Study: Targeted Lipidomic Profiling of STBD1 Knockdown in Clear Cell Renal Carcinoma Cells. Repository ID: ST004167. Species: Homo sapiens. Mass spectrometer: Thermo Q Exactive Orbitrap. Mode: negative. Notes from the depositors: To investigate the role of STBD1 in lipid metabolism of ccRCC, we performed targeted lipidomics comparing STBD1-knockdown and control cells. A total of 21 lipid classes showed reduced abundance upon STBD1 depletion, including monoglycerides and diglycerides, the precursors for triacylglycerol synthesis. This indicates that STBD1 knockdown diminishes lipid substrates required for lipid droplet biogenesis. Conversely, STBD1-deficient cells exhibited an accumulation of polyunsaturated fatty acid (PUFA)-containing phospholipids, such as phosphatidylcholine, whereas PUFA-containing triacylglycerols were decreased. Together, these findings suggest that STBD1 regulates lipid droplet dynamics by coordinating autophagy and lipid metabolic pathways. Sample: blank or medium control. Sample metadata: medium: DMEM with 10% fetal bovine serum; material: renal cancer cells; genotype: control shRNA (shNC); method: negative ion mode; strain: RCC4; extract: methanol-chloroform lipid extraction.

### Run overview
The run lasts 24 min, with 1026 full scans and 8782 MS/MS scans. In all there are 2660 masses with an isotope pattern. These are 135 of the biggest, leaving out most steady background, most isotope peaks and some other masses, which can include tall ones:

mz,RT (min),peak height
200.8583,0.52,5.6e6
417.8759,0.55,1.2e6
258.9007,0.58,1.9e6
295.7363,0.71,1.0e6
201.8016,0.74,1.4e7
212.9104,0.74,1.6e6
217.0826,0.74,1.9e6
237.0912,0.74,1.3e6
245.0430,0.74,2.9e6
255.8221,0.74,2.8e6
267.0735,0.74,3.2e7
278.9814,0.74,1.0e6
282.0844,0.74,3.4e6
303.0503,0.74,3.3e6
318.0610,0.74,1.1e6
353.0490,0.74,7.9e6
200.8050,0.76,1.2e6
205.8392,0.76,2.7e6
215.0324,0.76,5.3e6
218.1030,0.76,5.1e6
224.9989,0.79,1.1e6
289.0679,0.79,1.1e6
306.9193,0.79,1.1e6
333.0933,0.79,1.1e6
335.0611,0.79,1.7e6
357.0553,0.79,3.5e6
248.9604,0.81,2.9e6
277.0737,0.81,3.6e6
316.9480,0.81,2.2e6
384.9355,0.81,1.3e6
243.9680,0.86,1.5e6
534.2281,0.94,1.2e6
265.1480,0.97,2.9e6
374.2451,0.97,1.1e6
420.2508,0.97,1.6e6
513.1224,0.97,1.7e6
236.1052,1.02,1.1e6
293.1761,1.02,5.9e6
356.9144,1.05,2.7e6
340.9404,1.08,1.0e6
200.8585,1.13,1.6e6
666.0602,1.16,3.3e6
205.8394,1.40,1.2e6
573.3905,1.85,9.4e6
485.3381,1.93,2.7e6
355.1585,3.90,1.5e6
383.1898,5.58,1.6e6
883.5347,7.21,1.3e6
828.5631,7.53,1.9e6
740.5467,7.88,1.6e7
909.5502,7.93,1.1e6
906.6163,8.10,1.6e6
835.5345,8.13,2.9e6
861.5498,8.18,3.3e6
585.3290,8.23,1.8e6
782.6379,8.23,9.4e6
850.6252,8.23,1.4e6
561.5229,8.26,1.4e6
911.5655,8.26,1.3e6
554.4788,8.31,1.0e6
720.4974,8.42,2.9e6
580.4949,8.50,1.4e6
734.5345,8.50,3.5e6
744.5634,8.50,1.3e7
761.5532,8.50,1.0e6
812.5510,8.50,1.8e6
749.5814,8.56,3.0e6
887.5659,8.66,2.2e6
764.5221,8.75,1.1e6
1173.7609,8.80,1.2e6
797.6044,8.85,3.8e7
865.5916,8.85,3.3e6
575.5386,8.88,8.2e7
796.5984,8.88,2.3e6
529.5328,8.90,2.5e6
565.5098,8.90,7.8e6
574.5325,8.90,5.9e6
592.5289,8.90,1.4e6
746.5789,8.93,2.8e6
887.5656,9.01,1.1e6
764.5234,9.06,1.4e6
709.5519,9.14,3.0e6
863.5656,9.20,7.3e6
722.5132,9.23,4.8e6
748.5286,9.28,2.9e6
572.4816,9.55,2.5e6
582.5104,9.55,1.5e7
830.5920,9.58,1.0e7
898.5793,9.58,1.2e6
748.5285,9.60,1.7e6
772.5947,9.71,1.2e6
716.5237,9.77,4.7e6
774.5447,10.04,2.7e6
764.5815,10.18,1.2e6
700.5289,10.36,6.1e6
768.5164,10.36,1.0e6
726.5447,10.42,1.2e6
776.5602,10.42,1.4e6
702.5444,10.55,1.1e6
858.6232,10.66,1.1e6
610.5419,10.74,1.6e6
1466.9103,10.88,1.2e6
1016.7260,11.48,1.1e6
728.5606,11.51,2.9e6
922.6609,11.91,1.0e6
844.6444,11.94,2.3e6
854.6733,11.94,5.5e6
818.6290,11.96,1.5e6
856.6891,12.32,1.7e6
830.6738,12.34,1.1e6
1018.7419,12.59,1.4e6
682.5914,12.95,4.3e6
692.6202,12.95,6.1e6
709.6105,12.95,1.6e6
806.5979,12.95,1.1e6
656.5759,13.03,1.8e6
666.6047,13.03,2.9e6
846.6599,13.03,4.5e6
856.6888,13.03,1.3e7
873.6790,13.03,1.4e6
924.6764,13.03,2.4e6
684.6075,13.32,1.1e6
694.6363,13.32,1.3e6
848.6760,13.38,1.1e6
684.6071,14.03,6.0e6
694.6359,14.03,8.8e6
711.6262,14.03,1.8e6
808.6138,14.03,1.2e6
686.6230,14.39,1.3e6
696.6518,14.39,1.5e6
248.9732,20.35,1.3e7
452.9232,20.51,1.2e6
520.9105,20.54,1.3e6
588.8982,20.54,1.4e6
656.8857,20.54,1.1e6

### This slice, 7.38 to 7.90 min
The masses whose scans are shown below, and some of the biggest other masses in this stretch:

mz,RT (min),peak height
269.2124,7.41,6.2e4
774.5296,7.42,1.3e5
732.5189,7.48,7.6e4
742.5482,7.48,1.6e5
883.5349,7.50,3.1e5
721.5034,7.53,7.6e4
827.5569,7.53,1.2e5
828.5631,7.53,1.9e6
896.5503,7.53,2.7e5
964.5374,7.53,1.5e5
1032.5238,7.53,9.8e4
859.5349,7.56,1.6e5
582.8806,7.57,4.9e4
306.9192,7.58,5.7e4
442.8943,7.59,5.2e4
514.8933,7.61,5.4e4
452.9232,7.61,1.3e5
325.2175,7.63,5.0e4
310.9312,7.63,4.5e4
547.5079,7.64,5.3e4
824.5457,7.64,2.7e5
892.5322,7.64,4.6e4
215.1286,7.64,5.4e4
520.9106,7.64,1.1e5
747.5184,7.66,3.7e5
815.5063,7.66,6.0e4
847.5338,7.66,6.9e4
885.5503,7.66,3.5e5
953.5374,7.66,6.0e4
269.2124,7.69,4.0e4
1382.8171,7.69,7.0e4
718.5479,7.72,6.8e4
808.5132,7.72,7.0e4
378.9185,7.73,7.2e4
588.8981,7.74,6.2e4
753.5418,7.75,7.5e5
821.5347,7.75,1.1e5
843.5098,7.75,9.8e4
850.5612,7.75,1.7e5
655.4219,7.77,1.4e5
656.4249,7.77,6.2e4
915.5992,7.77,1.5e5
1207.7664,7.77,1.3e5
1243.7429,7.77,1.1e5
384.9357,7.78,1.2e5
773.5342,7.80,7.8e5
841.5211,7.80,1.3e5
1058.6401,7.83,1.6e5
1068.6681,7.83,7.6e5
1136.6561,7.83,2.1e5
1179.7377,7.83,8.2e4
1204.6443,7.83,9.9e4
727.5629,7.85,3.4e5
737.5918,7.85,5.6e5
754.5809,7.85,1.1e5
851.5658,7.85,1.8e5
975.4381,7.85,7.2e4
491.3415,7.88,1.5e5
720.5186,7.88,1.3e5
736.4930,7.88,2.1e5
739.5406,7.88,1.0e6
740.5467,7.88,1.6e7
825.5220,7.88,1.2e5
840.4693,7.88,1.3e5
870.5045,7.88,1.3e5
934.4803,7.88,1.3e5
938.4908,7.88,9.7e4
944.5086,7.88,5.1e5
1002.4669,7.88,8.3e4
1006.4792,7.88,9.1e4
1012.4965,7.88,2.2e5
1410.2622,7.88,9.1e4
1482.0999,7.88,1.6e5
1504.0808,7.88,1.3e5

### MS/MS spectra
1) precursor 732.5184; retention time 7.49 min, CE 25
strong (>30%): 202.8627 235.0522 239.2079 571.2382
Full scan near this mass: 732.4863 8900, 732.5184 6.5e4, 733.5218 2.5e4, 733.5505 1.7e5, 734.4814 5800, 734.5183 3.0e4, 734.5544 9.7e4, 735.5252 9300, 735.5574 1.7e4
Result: Tentative composition C39H75NO9P-. Some main peaks are unassigned, so the spectrum may be mixed.

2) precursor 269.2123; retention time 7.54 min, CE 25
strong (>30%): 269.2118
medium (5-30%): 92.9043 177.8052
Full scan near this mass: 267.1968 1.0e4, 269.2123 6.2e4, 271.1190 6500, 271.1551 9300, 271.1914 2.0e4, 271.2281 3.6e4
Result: Ion formula C16H29O3-; adduct and structure open. A better scan would help confirm this.

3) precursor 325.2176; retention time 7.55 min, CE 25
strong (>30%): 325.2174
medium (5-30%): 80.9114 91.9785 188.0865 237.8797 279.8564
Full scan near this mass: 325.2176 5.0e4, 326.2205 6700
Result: Tentative composition C22H29O2-. A better scan would help confirm this.

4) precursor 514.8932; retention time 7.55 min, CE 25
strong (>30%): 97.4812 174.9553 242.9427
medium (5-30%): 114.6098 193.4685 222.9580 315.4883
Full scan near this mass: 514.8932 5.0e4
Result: Reads as inorganic or metal-containing ion. A better scan would help confirm this. (p = 0.78)

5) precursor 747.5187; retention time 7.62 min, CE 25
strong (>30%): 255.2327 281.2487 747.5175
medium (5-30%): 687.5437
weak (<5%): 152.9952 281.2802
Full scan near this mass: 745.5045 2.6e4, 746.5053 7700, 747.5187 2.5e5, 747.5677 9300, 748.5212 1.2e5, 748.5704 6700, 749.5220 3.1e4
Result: Fragments are those of a phosphatidylglycerol (or its isomer BMP). Mass fits PG 16:0_18:1, C40H77O10P, as [M-H]-.
Peaks:
747.5175 C40H76O10P- precursor
281.2487 C18H33O2-
255.2327 C16H31O2-
152.9952 C3H6O5P-

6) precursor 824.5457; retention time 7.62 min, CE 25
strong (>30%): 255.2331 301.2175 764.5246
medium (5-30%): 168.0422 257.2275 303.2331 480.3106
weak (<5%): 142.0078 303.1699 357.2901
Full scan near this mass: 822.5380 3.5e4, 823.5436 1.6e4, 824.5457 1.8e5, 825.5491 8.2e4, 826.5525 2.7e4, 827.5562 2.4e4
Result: PC 16:0_20:5, C44H78NO8P, [M+HCOO]-; phosphatidylcholine by its class-specific fragments.
Peaks:
764.5246 C43H75NO8P- loss of C2H4O2
480.3106 C23H47NO7P-
303.2331 C20H31O2-
301.2175 C20H29O2-
257.2275 C19H29-
255.2331 C16H31O2-
168.0422 C4H11NO4P-

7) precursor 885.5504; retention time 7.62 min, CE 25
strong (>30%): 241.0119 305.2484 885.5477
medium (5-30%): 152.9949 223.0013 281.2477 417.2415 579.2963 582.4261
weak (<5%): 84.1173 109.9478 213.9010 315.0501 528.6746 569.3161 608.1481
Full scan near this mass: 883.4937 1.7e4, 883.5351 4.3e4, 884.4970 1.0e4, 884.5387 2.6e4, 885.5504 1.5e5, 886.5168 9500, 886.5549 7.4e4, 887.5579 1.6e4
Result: phosphatidylinositol; PI 18:1_20:3; C47H83O13P; [M-H]-. Chain lengths come from the fragments; sn-positions and double-bond positions are open.
Peaks:
885.5477 C47H82O13P- precursor
417.2415 C21H38O6P-
315.0501 C16H11O7-
305.2484 C20H33O2-
281.2477 C18H33O2-
241.0119 C6H10O8P-
223.0013 C6H8O7P-
152.9949 C3H6O5P-

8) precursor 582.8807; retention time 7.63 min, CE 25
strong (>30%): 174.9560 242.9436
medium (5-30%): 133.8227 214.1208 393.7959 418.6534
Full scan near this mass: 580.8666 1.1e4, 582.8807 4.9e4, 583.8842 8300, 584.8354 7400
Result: Reads as inorganic or metal-containing ion. (p = 0.65)

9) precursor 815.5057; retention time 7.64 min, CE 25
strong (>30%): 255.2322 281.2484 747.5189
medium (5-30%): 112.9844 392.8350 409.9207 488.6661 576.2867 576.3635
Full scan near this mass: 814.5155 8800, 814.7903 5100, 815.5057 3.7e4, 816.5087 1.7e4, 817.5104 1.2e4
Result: Appears at about the same time as scan 5, and the two masses fit one molecule, C40H77O10P, as [M-H]- there and [M-H+HCOONa]- here. That would make the ion C41H77NaO12P-.
Peaks:
747.5189 C40H76O10P- loss of CHNaO2
281.2484 C18H33O2-
255.2322 C16H31O2-

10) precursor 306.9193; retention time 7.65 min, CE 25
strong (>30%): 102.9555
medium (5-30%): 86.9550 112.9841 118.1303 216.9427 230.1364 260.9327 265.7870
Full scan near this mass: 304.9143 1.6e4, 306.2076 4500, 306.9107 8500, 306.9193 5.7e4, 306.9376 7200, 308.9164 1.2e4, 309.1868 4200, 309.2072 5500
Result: Reads as inorganic or metal-containing ion. (p = 0.80)

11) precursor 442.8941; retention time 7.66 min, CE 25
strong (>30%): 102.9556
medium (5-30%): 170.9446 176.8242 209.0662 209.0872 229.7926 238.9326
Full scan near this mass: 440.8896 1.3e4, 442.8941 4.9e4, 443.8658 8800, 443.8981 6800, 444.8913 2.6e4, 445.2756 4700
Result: Reads as inorganic or metal-containing ion. A better scan would help confirm this. (p = 0.78)

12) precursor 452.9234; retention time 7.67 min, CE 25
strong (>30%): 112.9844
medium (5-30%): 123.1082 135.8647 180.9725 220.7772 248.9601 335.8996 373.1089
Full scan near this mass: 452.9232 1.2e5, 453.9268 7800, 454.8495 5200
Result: Reads as inorganic or metal-containing ion. (p = 0.80)

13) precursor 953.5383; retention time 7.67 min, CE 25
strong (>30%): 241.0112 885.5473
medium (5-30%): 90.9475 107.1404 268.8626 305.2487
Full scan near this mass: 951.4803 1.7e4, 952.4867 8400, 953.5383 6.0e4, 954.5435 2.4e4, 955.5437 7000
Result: Comes out with scan 7, and together they fit one molecule, C47H83O13P, as [M-H]- there and [M-H+HCOONa]- here. So this ion is probably C48H83NaO15P-.
Peaks:
305.2487 C20H33O2-

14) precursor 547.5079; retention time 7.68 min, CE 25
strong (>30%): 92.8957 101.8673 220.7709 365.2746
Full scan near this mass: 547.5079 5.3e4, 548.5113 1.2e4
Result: Reads as inorganic or metal-containing ion. (p = 0.65)

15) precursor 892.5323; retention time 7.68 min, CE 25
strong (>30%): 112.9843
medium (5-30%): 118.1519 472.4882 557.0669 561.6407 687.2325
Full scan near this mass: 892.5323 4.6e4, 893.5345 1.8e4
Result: Comes out with scan 6, and the two masses fit one molecule, C44H78NO8P, as [M+HCOO]- there and [M+HCOO+HCOONa]- here. The ion is then C46H80NNaO12P-.

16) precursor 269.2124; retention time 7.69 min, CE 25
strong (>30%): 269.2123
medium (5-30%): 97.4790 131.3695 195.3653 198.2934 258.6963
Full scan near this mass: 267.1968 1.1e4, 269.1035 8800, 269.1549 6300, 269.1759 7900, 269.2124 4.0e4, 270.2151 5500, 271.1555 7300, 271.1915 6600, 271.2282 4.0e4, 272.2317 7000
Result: Ion formula C16H29O3-; adduct and structure open. A better scan would help confirm this.

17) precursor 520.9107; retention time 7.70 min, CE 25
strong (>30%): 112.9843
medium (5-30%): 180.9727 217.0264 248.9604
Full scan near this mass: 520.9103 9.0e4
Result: Reads as inorganic or metal-containing ion. (p = 0.80)

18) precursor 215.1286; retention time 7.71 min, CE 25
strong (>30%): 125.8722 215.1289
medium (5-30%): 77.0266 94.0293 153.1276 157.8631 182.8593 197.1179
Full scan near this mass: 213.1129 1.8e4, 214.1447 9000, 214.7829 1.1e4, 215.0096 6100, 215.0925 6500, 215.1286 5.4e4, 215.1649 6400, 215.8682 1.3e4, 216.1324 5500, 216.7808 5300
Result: Tentative composition C11H19O4-. This spectrum alone may not be enough to confirm it.

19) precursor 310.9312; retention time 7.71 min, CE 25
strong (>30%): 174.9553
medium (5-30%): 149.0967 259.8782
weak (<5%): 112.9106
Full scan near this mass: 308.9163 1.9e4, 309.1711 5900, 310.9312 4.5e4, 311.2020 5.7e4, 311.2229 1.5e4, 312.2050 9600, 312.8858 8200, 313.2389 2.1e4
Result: Reads as inorganic or metal-containing ion. (p = 0.65) The spectrum may be mixed.

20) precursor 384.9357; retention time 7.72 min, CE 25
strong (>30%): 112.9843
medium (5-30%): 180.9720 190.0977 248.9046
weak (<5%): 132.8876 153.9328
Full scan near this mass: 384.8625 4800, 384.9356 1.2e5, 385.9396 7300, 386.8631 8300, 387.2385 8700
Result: Probably not a sample metabolite as such: salt cluster ion, C6O6F9Na2-. (p = 0.94)

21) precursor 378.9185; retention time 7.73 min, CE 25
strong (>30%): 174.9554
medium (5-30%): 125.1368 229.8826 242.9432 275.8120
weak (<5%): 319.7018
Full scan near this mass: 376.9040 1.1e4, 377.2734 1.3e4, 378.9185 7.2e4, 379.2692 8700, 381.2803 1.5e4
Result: Reads as inorganic or metal-containing ion. (p = 0.65)

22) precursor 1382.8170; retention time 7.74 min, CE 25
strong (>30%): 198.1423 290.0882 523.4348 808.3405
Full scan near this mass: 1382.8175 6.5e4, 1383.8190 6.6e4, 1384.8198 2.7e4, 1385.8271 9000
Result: C67H120N3O26-; most likely C67H121N3O26 as [M-H]-. No structure assigned. (p = 0.82).
Ranked candidates for C67H121N3O26 [M-H]-:
GM2 d18:1/18:0, CCCCCCCCCCCCCC=CC(O)C(COC1OC(CO)C(OC2OC(CO)C(OC3OC(CO)C(O)C(O)C3NC(C)=O)C(OC3(C(=O)O)CC(O)C(NC(C)=O)C(C(O)C(O)CO)O3)C2O)C(O)C1O)NC(=O)CCCCCCCCCCCCCCCCC (0.43)
CCCCCCCCCCCCCC=CC(O)C(COC1OC(CO)C(OC2OC(CO)C(OC3OC(COC4(C(=O)O)CC(O)C(NC(C)=O)C(C(O)C(O)CO)O4)C(O)C(O)C3NC(C)=O)C(O)C2O)C(O)C1O)NC(=O)CCCCCCCCCCCCCCCCC (0.08)
GM2 d20:1/16:0, CCCCCCCCCCCCCCCC=CC(O)C(COC1OC(CO)C(OC2OC(CO)C(OC3OC(CO)C(O)C(O)C3NC(C)=O)C(OC3(C(=O)O)CC(O)C(NC(C)=O)C(C(O)C(O)CO)O3)C2O)C(O)C1O)NC(=O)CCCCCCCCCCCCCCC (0.05)
GM2 d18:0/18:1, CCCCCCCCC=CCCCCCCCC(=O)NC(COC1OC(CO)C(OC2OC(CO)C(OC3OC(CO)C(O)C(O)C3NC(C)=O)C(OC3(C(=O)O)CC(O)C(NC(C)=O)C(C(O)C(O)CO)O3)C2O)C(O)C1O)C(O)CCCCCCCCCCCCCCC (0.04)
none of these (0.40)
Peaks:
290.0882 C11H16NO8-
198.1423 C15H18-•

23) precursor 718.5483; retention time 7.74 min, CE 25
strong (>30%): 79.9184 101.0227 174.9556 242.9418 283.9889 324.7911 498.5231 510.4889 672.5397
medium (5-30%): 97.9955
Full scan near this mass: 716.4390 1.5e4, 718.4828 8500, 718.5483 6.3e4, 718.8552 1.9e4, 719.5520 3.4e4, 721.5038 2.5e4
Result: C39H76NO10-; most likely C38H75NO8 as [M+HCOO]-. No structure assigned. Some main peaks are unassigned, so the spectrum may be mixed.

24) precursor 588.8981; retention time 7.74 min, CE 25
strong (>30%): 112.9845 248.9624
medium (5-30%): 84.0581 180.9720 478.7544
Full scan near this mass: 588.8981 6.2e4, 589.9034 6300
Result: Reads as inorganic or metal-containing ion. (p = 0.80)

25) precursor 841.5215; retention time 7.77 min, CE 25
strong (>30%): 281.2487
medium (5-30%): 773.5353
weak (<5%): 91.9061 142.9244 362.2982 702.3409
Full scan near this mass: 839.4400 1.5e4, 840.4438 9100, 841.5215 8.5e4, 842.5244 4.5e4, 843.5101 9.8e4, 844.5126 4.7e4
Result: Tentative composition C43H79NaO12P-.
Peaks:
773.5353 C42H78O10P- loss of CHNaO2
281.2487 C18H33O2-

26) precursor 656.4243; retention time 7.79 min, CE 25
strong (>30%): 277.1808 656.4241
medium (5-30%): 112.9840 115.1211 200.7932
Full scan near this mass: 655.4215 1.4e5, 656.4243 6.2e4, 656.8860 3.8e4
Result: Ion formula C39H59O8-; adduct and structure open. What was isolated is the M+1 isotope of that ion.

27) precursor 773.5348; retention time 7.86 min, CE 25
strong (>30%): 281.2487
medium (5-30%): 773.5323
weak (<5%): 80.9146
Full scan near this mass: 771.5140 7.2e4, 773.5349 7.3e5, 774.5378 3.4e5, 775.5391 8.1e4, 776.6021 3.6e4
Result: Lipid: PG 18:1_18:1 (C42H79O10P, [M-H]-).
Peaks:
773.5323 C42H78O10P- precursor
281.2487 C18H33O2-

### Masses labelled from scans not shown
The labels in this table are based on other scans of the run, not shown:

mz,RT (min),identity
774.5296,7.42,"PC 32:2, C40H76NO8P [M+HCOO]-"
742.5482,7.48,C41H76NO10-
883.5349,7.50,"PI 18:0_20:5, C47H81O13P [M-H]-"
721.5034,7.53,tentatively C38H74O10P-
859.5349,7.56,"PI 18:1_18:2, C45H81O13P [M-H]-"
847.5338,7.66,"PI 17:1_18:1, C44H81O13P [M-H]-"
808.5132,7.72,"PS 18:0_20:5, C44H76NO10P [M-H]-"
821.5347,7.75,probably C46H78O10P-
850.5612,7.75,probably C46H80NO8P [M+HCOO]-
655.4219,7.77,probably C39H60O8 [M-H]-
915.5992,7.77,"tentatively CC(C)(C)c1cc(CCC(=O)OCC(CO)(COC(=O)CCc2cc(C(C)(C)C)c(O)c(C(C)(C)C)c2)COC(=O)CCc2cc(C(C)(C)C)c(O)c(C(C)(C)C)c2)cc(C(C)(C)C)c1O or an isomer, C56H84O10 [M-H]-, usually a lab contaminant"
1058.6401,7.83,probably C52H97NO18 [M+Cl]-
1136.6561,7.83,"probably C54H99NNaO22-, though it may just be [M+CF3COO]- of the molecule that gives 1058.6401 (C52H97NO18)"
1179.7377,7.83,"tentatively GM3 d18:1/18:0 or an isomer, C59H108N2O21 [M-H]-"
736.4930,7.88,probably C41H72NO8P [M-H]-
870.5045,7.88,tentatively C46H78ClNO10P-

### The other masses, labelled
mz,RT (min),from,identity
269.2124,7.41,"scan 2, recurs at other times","probably C16H29O3- (perhaps background, or a peak's tail)"
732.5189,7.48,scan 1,tentatively C39H75NO9P- (the spectrum may be mixed)
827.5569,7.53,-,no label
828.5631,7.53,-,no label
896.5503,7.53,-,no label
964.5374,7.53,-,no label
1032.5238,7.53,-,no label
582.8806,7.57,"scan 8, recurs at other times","probably an inorganic or metal-containing ion (perhaps background, or a peak's tail)"
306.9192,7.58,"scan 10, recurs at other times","probably an inorganic or metal-containing ion (perhaps background, or a peak's tail)"
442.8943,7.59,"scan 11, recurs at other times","probably an inorganic or metal-containing ion (perhaps background, or a peak's tail)"
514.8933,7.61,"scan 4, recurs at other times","probably an inorganic or metal-containing ion (perhaps background, or a peak's tail)"
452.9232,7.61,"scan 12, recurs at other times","probably an inorganic or metal-containing ion (perhaps background, or a peak's tail)"
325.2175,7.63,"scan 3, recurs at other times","tentatively C22H29O2- (perhaps background, or a peak's tail)"
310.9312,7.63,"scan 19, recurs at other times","probably an inorganic or metal-containing ion (perhaps background, or a peak's tail)"
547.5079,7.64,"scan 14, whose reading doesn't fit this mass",no label
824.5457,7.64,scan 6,"PC 16:0_20:5, C44H78NO8P [M+HCOO]-"
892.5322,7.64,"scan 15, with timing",probably [M+HCOO+HCOONa]- of the molecule that gives 824.5457 (PC 16:0_20:5)
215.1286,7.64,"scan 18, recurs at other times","tentatively C11H19O4- (perhaps background, or a peak's tail)"
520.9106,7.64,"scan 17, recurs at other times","probably an inorganic or metal-containing ion (perhaps background, or a peak's tail)"
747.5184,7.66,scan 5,"PG 16:0_18:1 or its isomer BMP, C40H77O10P [M-H]-"
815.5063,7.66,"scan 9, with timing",probably [M-H+HCOONa]- of the molecule that gives 747.5184 (PG 16:0_18:1 or its isomer BMP)
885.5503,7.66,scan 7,"PI 18:1_20:3, C47H83O13P [M-H]-"
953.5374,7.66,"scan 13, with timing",probably [M-H+HCOONa]- of the molecule that gives 885.5503 (PI 18:1_20:3)
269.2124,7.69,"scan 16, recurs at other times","probably C16H29O3- (perhaps background, or a peak's tail)"
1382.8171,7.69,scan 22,probably C67H121N3O26 [M-H]-
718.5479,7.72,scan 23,probably C38H75NO8 [M+HCOO]- (the spectrum may be mixed)
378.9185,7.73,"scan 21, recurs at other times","probably an inorganic or metal-containing ion (perhaps background, or a peak's tail)"
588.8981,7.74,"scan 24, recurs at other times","probably an inorganic or metal-containing ion (perhaps background, or a peak's tail)"
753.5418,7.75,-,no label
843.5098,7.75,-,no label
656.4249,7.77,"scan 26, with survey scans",probably an isotope peak of 655.4219
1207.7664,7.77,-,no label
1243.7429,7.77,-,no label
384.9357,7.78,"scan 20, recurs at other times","probably a salt cluster ion (perhaps background, or a peak's tail)"
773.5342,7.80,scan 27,"PG 18:1_18:1 or its isomer BMP, C42H79O10P [M-H]-"
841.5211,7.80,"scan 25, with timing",probably [M-H+HCOONa]- of the molecule that gives 773.5342 (PG 18:1_18:1 or its isomer BMP)
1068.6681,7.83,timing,probably [M+HCOO]- of the molecule that gives 1058.6401 (C52H97NO18)
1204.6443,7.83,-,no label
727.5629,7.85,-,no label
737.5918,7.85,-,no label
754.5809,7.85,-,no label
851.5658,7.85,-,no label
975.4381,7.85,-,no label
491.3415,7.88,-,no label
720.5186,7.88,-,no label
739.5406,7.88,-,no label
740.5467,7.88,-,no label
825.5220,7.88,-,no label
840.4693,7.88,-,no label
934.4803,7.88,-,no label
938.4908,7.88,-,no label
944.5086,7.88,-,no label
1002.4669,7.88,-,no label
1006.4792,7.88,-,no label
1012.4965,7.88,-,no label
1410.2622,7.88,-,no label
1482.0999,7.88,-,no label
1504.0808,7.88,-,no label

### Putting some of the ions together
- At 7.64 min, 2 masses probably come from one molecule, PC 16:0_20:5 (C44H78NO8P): 824.5457 [M+HCOO]- and 892.5322 [M+HCOO+HCOONa]-.
- At 7.66 min, 2 masses probably come from one molecule, PG 16:0_18:1 or its isomer BMP (C40H77O10P): 747.5184 [M-H]- and 815.5063 [M-H+HCOONa]-.
- At 7.66 min, 2 masses probably come from one molecule, PI 18:1_20:3 (C47H83O13P): 885.5503 [M-H]- and 953.5374 [M-H+HCOONa]-.
- At 7.80 min, 2 masses probably come from one molecule, PG 18:1_18:1 or its isomer BMP (C42H79O10P): 773.5342 [M-H]- and 841.5211 [M-H+HCOONa]-.
- At 7.83 min, 2 masses probably come from one molecule, C52H97NO18: 1058.6401 [M+Cl]- and 1068.6681 [M+HCOO]-.